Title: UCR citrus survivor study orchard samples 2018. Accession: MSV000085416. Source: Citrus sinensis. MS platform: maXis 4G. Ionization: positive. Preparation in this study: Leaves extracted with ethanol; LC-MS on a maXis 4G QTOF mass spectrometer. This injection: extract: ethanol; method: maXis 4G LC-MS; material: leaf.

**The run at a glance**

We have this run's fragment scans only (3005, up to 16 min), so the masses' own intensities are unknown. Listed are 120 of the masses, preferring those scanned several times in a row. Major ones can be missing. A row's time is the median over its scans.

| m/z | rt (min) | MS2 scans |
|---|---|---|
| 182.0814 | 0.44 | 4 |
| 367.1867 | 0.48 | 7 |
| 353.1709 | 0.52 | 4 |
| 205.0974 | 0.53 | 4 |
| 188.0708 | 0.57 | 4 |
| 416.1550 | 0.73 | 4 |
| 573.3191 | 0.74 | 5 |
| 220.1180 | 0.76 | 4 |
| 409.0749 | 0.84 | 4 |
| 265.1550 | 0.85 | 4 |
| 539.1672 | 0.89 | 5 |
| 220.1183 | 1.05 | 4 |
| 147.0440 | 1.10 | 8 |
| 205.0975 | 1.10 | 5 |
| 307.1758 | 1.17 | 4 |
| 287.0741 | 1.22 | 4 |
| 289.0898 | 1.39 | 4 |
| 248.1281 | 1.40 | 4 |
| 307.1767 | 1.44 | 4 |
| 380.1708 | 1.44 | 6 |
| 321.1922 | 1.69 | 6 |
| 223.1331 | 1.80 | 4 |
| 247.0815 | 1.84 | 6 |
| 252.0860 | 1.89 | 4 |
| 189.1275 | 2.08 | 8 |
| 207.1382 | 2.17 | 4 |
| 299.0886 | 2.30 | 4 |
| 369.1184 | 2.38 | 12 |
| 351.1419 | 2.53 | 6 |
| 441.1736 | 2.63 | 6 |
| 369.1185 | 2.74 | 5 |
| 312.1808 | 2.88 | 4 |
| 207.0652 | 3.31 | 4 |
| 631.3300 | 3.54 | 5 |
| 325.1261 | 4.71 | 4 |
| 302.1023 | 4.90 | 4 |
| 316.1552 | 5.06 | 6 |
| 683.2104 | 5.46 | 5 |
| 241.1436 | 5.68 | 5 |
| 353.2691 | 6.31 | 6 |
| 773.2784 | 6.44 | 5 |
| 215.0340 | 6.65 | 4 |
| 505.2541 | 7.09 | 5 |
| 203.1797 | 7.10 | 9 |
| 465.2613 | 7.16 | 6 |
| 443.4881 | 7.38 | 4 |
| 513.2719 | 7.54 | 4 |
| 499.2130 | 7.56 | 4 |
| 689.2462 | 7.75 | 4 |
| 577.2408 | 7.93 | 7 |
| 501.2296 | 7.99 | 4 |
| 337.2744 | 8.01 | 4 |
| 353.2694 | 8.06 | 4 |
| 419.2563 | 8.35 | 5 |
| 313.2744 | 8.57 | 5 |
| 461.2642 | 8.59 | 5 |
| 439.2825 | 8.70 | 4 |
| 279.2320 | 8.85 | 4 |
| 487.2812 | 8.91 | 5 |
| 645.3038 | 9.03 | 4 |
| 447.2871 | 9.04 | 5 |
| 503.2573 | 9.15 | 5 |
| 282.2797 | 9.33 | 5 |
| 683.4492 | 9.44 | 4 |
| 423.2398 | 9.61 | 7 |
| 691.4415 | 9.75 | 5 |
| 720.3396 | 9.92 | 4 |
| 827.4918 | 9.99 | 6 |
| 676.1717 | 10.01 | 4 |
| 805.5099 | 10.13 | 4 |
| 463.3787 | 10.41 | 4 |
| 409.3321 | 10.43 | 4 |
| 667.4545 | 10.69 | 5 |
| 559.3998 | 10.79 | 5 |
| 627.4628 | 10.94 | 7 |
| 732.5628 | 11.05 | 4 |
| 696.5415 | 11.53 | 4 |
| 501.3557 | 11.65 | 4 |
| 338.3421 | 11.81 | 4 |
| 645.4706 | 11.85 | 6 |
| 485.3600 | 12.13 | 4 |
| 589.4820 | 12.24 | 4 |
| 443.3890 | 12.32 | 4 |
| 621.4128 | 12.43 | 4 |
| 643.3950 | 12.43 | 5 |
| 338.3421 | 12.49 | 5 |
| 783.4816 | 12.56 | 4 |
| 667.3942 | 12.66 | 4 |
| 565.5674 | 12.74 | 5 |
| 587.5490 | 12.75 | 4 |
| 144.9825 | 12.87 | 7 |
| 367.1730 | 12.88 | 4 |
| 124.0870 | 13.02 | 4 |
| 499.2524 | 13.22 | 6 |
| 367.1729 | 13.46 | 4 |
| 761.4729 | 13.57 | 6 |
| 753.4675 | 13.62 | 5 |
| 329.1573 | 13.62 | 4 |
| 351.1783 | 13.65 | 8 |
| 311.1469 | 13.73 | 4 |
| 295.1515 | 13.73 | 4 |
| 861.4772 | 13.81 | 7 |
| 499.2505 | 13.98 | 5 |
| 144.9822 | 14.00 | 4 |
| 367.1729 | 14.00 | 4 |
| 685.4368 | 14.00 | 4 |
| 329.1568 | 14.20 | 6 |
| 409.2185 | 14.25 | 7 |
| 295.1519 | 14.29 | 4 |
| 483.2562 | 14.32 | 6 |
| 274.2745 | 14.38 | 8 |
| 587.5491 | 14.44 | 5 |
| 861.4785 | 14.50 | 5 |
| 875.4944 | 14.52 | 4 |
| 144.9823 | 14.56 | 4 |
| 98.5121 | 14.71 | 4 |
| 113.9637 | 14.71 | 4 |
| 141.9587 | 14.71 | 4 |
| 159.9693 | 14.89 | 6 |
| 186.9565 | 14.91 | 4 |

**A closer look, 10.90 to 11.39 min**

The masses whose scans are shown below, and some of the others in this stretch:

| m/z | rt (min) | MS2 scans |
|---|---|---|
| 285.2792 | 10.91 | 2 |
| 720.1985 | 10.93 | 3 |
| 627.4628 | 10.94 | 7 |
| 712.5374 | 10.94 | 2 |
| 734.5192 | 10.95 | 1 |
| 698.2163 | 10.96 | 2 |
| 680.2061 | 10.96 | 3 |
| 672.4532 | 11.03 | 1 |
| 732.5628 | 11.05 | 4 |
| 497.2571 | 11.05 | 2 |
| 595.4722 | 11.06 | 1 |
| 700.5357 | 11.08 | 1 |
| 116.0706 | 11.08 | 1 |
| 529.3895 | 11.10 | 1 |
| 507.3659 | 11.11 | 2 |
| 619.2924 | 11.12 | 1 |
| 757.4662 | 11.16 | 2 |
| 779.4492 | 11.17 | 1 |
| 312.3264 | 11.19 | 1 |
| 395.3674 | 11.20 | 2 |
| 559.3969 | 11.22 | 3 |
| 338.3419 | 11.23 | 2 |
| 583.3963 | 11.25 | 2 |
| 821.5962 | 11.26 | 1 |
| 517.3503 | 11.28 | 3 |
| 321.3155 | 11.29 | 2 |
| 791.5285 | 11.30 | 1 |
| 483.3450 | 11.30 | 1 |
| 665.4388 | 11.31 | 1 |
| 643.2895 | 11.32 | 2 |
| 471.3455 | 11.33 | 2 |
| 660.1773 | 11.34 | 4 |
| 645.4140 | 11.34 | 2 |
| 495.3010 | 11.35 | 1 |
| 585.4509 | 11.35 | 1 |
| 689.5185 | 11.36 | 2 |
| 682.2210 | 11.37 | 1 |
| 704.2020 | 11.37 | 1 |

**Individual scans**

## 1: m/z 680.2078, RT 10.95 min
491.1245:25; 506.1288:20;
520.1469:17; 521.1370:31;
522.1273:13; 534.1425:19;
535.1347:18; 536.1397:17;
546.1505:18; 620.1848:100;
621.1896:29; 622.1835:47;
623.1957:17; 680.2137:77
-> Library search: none. No formula scored well. Mass differences fit C2H4O2 to 620.1848.

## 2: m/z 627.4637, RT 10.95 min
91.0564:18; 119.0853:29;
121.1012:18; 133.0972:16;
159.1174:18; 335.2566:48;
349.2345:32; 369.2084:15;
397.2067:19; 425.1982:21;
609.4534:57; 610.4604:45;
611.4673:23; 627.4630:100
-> Best ion formula, uncertain: C39H63O6+. A better scan would help confirm this.

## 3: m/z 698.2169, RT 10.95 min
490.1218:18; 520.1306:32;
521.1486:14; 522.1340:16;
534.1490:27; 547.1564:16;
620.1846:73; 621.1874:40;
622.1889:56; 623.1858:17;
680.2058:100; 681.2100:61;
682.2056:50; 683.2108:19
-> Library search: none. No formula scored well. Mass differences fit H2O to 680.2058, C2H5NO2 to 623.1858.

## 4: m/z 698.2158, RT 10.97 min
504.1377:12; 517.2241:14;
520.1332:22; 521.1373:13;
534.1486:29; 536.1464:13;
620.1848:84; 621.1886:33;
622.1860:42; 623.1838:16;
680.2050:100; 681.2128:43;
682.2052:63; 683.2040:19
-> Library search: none. No formula scored well. Mass differences fit H2O to 680.2050, C2H5NO2 to 623.1838.

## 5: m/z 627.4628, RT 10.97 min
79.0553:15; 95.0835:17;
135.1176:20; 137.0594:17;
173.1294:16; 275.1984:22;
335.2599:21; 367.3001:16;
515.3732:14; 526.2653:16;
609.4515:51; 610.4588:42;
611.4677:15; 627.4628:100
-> Best ion formula, uncertain: C39H63O6+.

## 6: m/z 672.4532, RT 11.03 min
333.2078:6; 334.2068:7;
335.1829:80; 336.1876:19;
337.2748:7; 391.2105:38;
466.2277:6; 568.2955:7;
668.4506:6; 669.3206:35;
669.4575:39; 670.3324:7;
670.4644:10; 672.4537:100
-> Best ion formula, uncertain: C38H64NaO8+. The selected precursor is its M+1 isotope peak.

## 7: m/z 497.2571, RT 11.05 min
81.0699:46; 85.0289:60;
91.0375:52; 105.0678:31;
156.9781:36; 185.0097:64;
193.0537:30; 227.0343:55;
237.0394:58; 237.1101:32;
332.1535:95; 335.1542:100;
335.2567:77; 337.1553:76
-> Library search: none. No formula scored well. Small ions: 85.0289 C4H5O2+, 81.0699 C6H9+.

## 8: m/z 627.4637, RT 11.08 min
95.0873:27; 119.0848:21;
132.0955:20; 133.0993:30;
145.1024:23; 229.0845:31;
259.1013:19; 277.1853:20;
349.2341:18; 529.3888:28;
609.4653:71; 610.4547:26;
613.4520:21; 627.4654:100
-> Best ion formula, uncertain: C39H63O6+. A better scan would help confirm this. Much of the strong signal is not assigned to this ion.

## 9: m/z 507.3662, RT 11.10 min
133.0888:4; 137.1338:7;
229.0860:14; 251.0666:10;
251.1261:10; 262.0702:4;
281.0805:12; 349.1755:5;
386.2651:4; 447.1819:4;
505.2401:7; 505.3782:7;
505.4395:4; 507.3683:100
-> Best ion formula, uncertain: C28H52NaO6+.

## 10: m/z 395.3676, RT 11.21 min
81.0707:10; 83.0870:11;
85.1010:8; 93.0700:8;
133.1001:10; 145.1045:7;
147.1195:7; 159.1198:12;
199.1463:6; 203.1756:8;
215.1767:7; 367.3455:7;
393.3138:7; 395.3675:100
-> Best ion formula, uncertain: C29H47+.

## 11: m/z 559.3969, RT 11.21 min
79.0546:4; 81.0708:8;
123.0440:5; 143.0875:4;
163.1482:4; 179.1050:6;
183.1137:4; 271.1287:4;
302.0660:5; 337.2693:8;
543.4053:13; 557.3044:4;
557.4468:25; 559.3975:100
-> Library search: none. No formula scored well. Small ions: 163.1482 C12H19+, 123.0440 C7H7O2+, 79.0546 C6H7+.

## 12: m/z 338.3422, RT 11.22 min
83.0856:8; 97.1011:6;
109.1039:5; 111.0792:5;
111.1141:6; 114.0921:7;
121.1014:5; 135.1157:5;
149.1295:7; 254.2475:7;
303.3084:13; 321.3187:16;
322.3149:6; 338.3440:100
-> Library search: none. No formula scored well. Small ions: 121.1014 C9H13+, 97.1011 C7H13+, 83.0856 C6H11+.

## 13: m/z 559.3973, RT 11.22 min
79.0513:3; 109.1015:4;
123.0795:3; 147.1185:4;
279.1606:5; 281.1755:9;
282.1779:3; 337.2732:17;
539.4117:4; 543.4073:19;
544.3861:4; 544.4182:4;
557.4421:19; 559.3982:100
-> Best ion formula, uncertain: C34H55O6+. A better scan would help confirm this.

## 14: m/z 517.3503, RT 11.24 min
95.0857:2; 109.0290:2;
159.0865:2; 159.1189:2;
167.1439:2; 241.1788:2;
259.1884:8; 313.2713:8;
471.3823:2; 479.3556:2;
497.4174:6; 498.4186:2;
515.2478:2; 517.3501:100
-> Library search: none. No formula scored well. Small ions: 109.0290 C6H5O2+, 95.0857 C7H11+.

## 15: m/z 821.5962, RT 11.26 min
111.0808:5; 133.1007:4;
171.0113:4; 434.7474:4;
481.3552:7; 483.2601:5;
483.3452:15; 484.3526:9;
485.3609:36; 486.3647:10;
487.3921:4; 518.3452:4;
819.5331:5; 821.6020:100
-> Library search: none. No formula scored well. Small ions: 133.1007 C10H13+, 111.0808 C7H11O+.

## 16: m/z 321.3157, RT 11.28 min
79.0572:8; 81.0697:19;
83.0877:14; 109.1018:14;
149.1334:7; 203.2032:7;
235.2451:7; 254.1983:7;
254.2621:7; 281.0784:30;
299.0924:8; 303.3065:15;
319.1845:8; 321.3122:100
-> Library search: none. No formula scored well. Small ions: 81.0697 C6H9+.

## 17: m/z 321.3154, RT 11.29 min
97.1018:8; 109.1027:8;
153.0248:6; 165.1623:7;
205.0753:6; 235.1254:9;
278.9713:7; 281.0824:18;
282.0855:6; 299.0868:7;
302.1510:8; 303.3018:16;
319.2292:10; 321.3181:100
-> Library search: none. No formula scored well.

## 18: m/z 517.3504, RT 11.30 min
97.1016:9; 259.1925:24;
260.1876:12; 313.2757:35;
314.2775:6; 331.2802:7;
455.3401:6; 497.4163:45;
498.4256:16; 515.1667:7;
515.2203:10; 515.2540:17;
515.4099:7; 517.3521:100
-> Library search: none. No formula scored well. Small ions: 97.1016 C7H13+.

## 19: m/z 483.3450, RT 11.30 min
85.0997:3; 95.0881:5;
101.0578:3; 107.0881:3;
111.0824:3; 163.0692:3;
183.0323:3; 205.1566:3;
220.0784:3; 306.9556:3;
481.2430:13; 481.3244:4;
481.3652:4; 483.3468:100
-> Best ion formula, uncertain: C29H48NaO4+. A better scan would help confirm this.

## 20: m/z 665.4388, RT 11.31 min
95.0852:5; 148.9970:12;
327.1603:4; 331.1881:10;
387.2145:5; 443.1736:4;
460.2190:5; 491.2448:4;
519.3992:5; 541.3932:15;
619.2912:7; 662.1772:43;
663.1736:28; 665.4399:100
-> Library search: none. No formula scored well. Small ions: 95.0852 C7H11+.

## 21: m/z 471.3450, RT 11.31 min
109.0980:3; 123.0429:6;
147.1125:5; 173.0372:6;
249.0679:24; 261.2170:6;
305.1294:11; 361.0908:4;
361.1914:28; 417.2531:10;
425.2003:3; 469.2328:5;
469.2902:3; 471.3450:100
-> Best ion formula, uncertain: C30H47O4+. A better scan would help confirm this.

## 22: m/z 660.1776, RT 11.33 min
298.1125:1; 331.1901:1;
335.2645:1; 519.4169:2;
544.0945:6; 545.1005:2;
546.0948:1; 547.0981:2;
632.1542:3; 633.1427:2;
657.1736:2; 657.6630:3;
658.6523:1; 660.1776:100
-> Best ion formula, uncertain: C27H34NO18+.

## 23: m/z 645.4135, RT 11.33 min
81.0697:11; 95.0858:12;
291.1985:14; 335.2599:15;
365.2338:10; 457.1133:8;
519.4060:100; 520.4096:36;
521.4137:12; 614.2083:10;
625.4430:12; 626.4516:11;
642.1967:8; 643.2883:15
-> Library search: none. No formula scored well. Small ions: 95.0858 C7H11+, 81.0697 C6H9+.

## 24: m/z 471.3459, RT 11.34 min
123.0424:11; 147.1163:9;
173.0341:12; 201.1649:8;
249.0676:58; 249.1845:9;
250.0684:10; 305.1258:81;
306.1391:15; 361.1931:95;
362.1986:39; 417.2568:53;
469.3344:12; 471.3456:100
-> Best ion formula, uncertain: C30H47O4+. A better scan would help confirm this. Much of the strong signal is not assigned to this ion.

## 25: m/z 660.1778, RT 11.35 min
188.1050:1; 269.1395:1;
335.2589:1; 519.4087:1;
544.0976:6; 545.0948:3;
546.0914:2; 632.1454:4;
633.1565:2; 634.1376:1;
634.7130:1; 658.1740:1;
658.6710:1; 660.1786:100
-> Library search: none. No formula scored well. Mass differences fit C2H4 to 632.1454.

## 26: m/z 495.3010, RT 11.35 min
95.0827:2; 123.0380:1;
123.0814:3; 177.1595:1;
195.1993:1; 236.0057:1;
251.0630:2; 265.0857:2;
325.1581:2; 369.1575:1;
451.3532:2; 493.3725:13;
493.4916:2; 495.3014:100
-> Composition C29H45NaO3P+; not identified further. Another ion of the same compound would help confirm this.

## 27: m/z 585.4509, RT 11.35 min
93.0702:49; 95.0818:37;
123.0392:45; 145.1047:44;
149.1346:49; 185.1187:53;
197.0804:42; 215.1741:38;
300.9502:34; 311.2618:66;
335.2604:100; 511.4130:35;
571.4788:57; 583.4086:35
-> Composition C37H61O5+; not identified further. A better scan would help confirm this. Much of the strong signal is not assigned to this ion.

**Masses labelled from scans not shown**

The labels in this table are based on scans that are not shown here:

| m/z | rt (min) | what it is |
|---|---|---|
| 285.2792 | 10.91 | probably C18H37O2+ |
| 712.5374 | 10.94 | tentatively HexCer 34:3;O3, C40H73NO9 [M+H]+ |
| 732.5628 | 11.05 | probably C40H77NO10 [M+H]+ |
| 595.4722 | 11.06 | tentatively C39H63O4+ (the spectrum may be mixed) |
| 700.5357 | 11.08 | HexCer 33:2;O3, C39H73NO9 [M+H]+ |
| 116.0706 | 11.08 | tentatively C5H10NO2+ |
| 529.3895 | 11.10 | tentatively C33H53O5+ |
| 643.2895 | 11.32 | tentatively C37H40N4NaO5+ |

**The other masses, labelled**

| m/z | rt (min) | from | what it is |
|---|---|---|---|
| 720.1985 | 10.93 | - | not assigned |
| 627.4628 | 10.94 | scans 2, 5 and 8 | tentatively C39H63O6+ |
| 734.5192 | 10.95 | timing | probably [M+Na]+ of the molecule that gives 712.5374 (tentatively HexCer 34:3;O3) |
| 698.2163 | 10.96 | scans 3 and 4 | not assigned |
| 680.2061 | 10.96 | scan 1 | not assigned |
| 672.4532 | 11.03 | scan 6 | perhaps an isotope peak of C38H64NaO8+ |
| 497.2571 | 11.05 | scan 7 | not assigned |
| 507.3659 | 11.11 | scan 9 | tentatively C28H52NaO6+ |
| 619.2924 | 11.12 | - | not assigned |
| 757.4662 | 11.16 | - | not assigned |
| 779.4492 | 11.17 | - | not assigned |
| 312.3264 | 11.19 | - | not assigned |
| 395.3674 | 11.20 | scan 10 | tentatively C29H47+ |
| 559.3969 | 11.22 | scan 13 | tentatively C34H55O6+ |
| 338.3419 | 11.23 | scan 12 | not assigned |
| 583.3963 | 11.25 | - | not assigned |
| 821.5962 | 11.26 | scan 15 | not assigned |
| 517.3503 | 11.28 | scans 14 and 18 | not assigned |
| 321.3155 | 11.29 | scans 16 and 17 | not assigned |
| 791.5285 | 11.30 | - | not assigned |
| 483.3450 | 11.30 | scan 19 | tentatively C29H48NaO4+ |
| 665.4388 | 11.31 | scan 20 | not assigned |
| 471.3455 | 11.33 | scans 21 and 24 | tentatively C30H47O4+ |
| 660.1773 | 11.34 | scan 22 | tentatively C27H34NO18+ |
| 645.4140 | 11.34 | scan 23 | not assigned |
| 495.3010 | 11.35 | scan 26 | probably C29H45NaO3P+ |
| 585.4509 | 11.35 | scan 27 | probably C37H61O5+ (the spectrum may be mixed) |
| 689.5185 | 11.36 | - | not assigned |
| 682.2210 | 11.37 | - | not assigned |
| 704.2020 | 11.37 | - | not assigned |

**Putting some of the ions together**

- At 10.94 min, 2 masses probably come from one molecule, tentatively HexCer 34:3;O3 (C40H73NO9): 712.5374 [M+H]+ and 734.5192 [M+Na]+.